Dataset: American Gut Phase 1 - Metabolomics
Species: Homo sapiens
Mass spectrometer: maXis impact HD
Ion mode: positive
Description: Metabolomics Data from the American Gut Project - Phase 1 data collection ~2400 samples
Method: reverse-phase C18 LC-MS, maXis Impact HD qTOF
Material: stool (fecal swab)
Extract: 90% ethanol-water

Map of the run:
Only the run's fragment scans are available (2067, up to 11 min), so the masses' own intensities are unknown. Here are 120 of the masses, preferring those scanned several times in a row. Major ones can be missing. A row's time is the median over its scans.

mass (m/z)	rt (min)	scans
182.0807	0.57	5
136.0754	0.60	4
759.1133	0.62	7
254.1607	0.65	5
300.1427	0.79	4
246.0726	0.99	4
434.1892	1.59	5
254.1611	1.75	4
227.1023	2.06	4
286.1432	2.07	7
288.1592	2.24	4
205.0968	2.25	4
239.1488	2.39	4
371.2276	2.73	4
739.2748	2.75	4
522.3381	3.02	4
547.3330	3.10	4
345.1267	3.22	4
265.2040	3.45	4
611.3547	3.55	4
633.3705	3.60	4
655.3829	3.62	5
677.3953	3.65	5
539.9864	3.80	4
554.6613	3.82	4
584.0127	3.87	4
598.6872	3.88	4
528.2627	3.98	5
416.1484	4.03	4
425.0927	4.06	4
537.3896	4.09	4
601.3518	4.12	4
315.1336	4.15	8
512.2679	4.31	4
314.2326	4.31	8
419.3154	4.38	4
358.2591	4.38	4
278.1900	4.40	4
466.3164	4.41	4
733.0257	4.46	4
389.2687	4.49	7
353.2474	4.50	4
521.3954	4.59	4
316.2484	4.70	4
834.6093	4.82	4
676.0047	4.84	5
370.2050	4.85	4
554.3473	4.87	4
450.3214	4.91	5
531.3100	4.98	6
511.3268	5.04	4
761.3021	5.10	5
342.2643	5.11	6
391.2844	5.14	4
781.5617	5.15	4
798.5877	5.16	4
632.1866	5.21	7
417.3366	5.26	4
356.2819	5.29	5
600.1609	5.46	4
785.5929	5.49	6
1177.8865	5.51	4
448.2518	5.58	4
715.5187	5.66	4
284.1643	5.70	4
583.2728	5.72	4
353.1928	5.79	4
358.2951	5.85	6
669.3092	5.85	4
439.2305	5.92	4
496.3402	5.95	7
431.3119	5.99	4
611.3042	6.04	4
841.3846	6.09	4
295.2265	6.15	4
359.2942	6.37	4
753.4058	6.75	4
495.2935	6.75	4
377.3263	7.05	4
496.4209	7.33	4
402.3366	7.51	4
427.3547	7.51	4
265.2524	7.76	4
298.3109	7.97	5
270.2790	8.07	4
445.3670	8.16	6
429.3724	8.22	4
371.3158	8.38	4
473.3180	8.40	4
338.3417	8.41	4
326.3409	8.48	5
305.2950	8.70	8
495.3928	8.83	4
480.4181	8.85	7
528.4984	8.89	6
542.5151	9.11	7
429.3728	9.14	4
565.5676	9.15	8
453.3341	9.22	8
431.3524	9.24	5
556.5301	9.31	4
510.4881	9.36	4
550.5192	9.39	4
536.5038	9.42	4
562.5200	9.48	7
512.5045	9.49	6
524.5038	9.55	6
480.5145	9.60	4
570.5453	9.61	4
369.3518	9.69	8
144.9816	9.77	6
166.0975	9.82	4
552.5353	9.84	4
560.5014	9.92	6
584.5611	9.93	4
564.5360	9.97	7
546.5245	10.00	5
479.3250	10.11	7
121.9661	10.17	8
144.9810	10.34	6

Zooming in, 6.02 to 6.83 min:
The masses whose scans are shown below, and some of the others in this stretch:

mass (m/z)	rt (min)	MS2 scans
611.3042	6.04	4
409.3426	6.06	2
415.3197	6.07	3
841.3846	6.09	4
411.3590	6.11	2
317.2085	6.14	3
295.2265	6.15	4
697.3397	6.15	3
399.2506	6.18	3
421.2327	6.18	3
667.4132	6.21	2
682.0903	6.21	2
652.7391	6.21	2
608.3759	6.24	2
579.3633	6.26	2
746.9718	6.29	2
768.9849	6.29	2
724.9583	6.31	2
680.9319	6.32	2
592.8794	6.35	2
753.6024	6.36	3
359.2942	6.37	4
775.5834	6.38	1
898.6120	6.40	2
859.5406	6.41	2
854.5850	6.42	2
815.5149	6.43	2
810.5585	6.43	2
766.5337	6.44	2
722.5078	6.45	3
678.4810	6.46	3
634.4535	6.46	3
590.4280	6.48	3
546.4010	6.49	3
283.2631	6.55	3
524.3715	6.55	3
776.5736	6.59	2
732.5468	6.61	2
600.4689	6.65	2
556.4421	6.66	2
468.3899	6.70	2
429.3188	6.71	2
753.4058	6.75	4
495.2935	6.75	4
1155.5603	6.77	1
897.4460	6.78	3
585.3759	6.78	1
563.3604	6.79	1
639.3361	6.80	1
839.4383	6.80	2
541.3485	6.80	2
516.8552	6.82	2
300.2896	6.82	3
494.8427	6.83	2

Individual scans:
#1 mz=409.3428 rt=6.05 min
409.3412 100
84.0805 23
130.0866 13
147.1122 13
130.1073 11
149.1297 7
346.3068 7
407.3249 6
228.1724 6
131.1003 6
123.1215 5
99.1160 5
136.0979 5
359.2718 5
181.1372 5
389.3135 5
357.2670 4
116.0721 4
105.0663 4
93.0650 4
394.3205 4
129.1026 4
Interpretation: Likely the lipid FA 18:2 amide of lysine (C24H44N2O3, [M+H]+).

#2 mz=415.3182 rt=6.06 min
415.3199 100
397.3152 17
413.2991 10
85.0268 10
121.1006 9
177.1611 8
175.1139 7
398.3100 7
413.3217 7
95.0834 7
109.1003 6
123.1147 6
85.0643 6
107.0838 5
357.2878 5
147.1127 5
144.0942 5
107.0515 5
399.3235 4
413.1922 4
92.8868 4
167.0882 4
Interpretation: Fragments with one fitting formula: 147.1127 C6H15N2O2+, 121.1006 C9H13+, 109.1003 C8H13+, 85.0643 C5H9O+.

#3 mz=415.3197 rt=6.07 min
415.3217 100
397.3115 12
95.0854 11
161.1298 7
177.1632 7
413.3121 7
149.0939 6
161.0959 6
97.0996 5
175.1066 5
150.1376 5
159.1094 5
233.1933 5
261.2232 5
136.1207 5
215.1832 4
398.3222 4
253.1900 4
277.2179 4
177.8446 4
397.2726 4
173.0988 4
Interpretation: Fragments with one fitting formula: 95.0854 C7H11+.

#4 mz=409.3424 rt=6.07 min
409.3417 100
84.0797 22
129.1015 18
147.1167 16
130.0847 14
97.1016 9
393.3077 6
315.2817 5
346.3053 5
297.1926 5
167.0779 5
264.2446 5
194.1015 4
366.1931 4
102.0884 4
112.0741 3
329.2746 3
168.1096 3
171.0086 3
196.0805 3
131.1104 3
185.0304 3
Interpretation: A weak lead: FA 18:2 amide of lysine, C24H44N2O3, [M+H]+.

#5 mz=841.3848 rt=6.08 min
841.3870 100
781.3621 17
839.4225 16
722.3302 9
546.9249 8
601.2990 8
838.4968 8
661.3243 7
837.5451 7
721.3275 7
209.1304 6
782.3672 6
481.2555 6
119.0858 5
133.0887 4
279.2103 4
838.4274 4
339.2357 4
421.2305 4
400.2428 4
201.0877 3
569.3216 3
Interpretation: Losses from the precursor: C2H4O2 to 781.3621.

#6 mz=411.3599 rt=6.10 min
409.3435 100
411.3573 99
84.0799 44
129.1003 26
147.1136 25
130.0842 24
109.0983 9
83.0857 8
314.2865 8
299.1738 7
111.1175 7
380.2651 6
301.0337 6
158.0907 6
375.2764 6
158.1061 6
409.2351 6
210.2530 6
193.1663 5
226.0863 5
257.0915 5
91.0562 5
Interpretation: The ion is C24H47N2O3+. A better scan would help confirm this.

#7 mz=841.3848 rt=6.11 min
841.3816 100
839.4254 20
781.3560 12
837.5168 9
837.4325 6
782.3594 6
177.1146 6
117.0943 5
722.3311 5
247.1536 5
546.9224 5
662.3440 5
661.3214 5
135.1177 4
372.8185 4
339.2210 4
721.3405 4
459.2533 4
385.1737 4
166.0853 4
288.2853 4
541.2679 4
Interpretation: Tentative composition C39H62NaO18+. This ion alone may not settle the call.

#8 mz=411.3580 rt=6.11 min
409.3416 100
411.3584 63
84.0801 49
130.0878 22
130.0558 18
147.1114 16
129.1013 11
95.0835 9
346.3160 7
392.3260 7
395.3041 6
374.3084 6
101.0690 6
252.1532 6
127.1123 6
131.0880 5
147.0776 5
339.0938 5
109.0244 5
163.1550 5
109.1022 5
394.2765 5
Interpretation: C24H47N2O3+; most likely C24H46N2O3 as [M+H]+. No structure assigned.

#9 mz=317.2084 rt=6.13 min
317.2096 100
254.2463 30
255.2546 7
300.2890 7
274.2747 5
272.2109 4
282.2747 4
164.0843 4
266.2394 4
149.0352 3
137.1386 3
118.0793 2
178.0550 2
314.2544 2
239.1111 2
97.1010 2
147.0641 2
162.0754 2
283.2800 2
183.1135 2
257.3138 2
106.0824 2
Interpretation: Fragments with one fitting formula: 97.1010 C7H13+.

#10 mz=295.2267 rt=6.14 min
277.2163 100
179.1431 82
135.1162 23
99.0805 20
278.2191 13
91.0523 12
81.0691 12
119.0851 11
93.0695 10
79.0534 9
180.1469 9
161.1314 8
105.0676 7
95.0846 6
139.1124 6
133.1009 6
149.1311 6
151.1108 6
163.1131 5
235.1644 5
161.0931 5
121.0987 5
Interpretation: A weak lead: FA 18:3;O, C18H30O3, [M+H]+.
Assigned peaks: 79.0534 = C6H7+; 81.0691 = C6H9+; 93.0695 = C7H9+; 95.0846 = C7H11+; 99.0805 = C6H11O+; 119.0851 = C9H11+; 133.1009 = C10H13+; 135.1162 = C10H15+; 149.1311 = C11H17+; 151.1108 = C10H15O+; 161.1314 = C12H17+; 179.1431 = C12H19O+

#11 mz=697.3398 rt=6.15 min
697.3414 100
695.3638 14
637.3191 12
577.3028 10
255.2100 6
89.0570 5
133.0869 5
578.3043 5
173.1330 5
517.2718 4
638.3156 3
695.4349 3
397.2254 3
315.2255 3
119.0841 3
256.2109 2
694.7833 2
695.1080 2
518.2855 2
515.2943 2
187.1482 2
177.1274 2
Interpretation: Tentative composition C33H54NaO14+. A better scan would help confirm this.

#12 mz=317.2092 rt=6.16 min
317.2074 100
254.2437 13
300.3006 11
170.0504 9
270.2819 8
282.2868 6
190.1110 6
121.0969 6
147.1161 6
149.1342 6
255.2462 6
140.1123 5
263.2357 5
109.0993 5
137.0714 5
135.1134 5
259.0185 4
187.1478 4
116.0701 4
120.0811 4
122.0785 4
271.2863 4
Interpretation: Appears at about the same time as scan 10, and the two masses fit one molecule, C18H30O3, as [M+H]+ there and [M+Na]+ here. From this scan alone: Fragments with one fitting formula: 147.1161 C11H15+, 116.0701 C5H10NO2+.

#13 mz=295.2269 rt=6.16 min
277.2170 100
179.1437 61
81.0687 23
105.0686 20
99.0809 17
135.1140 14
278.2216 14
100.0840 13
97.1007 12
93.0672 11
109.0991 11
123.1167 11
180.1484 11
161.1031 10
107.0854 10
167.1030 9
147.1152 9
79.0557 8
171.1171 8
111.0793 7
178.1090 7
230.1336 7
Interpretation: The ion is C18H31O3+.

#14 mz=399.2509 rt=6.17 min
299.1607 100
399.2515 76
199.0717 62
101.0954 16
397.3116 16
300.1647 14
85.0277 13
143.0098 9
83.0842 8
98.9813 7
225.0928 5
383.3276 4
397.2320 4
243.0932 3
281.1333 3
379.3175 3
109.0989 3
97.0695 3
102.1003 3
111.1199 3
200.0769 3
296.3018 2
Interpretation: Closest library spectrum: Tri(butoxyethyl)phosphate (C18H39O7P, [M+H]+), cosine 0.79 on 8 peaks; too weak to name it. Ranked ion formulas (unconfirmed): C18H40O7P+ 0.40. Fragments with one fitting formula: 101.0954 C6H13O+, 85.0277 C4H5O2+.

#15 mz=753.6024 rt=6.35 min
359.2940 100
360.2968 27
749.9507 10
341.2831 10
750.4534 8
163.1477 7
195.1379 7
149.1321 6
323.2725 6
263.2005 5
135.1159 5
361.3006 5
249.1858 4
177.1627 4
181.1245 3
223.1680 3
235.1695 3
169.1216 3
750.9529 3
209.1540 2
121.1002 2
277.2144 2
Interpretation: The ion is C48H81O6+.
Assigned peaks: 135.1159 = C10H15+; 149.1321 = C11H17+; 163.1477 = C12H19+; 195.1379 = C12H19O2+; 263.2005 = C17H27O2+; 323.2725 = C24H35+; 341.2831 = C24H37O+; 359.2940 = C24H39O2+

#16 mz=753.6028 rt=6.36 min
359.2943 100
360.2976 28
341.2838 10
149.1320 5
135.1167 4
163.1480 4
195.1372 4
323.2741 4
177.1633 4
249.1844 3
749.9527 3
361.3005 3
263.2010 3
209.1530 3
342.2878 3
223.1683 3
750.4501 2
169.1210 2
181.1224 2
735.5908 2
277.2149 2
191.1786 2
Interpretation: The ion is C48H81O6+.
Assigned peaks: 135.1167 = C10H15+; 149.1320 = C11H17+; 163.1480 = C12H19+; 195.1372 = C12H19O2+; 341.2838 = C24H37O+; 359.2943 = C24H39O2+

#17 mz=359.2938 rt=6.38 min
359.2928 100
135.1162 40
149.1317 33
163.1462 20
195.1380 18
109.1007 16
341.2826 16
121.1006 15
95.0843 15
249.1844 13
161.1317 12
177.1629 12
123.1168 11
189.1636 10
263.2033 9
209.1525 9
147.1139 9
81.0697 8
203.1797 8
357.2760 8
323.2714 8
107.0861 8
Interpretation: The ion is C24H39O2+.
Assigned peaks: 81.0697 = C6H9+; 95.0843 = C7H11+; 107.0861 = C8H11+; 109.1007 = C8H13+; 121.1006 = C9H13+; 123.1168 = C9H15+; 135.1162 = C10H15+; 149.1317 = C11H17+; 161.1317 = C12H17+; 177.1629 = C13H21+; 189.1636 = C14H21+; 195.1380 = C12H19O2+; 209.1525 = C13H21O2+; 249.1844 = C16H25O2+; 323.2714 = C24H35+ (2 H2O lost); 341.2826 = C24H37O+ (H2O lost); 359.2928 = precursor

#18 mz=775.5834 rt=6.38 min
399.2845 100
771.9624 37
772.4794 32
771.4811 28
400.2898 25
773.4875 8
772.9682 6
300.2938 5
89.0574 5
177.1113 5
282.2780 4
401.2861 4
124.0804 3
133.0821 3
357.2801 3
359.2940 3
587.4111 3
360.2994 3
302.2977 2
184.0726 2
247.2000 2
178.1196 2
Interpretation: The ion is C48H80NaO6+. Much of the strong signal is not assigned to this ion.

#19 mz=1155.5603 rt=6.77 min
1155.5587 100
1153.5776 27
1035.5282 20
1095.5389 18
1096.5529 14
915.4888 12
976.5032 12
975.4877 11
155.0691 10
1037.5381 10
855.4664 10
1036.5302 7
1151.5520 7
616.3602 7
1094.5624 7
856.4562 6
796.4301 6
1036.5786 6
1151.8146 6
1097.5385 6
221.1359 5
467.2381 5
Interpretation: Not annotated.

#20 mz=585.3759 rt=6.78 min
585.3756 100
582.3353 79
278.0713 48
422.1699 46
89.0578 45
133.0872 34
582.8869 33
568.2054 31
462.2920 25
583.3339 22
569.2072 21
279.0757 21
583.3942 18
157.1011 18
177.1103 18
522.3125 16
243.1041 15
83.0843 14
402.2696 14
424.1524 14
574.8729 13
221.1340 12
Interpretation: Tentative composition C33H54NaO7+.

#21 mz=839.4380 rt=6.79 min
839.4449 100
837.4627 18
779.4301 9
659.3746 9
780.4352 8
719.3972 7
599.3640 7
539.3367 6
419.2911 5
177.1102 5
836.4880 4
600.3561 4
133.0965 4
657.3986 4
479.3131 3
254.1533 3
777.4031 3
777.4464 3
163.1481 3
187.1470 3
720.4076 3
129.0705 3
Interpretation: Fragments with one fitting formula: 163.1481 C12H19+, 133.0965 C5H13N2O2+.

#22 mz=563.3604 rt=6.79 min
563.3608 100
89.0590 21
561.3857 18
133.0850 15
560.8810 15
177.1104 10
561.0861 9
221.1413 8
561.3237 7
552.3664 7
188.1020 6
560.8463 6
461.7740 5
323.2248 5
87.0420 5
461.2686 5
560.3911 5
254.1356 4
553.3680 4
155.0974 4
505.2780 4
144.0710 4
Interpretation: Fragments with one fitting formula: 133.0850 C6H13O3+, 89.0590 C4H9O2+.

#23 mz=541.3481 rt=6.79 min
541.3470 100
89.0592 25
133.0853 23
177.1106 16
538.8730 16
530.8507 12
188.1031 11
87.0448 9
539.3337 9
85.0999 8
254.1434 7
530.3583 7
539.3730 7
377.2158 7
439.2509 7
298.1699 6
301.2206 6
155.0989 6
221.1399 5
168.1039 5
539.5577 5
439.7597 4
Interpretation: Fragments with one fitting formula: 133.0853 C6H13O3+, 89.0592 C4H9O2+.

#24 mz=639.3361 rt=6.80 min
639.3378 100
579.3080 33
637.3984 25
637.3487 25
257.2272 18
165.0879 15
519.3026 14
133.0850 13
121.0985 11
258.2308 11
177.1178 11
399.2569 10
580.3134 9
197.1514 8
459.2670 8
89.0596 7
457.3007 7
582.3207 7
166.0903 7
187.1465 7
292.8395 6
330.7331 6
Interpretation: Fragments with one fitting formula: 133.0850 C6H13O3+, 89.0596 C4H9O2+.

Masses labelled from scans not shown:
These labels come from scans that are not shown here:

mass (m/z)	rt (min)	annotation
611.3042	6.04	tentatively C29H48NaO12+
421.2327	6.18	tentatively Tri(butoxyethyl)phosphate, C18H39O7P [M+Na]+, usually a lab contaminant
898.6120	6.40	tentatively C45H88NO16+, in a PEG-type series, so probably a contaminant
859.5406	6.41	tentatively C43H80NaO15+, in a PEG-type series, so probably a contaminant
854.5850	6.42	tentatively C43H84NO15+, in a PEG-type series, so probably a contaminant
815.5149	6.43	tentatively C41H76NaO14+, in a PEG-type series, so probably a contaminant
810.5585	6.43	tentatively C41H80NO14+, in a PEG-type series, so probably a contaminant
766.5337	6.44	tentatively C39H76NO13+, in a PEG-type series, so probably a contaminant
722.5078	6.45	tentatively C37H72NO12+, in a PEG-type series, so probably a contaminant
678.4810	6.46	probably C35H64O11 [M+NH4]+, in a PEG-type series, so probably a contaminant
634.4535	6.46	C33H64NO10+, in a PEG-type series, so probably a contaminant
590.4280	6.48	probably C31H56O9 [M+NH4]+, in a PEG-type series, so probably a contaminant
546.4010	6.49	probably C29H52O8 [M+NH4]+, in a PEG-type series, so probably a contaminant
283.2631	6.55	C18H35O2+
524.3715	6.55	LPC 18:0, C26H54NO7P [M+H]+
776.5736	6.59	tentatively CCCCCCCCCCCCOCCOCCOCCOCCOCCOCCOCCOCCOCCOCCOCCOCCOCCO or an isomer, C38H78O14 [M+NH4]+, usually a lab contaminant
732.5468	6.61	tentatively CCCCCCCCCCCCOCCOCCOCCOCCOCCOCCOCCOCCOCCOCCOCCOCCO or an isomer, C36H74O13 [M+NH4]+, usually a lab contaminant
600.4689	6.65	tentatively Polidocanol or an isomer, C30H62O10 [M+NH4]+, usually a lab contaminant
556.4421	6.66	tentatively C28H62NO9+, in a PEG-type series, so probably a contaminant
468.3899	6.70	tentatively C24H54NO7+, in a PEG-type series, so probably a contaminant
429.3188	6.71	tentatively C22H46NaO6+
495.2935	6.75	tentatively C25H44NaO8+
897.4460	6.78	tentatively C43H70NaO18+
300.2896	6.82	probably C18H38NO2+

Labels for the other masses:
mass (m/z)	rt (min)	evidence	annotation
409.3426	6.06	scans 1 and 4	likely FA 18:2 amide of lysine, C24H44N2O3 [M+H]+
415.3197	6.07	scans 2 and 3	no label
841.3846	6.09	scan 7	tentatively C39H62NaO18+
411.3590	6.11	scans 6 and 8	probably C24H46N2O3 [M+H]+
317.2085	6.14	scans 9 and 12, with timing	probably [M+Na]+ of the molecule that gives 295.2265 (tentatively FA 18:3;O)
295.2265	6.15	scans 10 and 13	tentatively FA 18:3;O, C18H30O3 [M+H]+
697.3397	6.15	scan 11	tentatively C33H54NaO14+
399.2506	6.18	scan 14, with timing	probably [M+H]+ of the molecule that gives 421.2327 (tentatively Tri(butoxyethyl)phosphate), usually a lab contaminant
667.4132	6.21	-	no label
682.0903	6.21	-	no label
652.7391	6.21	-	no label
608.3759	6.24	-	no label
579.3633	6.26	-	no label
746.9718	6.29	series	probably an ethoxylated polymer, in a series 44.026 Da apart in neutral mass
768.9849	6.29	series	probably an ethoxylated polymer, in a series 44.026 Da apart in neutral mass
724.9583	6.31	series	probably an ethoxylated polymer, in a series 44.026 Da apart in neutral mass
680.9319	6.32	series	probably an ethoxylated polymer, in a series 44.026 Da apart in neutral mass
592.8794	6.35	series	probably an ethoxylated polymer, in a series 44.026 Da apart in neutral mass
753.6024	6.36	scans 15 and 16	C48H81O6+
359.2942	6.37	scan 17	C24H39O2+
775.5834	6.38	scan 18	probably C48H80NaO6+ (the spectrum may be mixed)
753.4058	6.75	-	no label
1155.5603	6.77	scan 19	no label
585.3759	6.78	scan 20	tentatively C33H54NaO7+
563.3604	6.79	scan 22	no label
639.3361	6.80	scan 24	no label
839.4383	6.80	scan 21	no label
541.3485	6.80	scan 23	no label
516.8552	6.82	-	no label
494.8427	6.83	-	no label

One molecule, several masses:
- At 6.15 min, 2 masses probably come from one molecule, tentatively FA 18:3;O (C18H30O3): 295.2265 [M+H]+ and 317.2085 [M+Na]+.
- At 6.18 min, 2 masses probably come from one molecule, tentatively Tri(butoxyethyl)phosphate (C18H39O7P), usually a lab contaminant: 421.2327 [M+Na]+ and 399.2506 [M+H]+.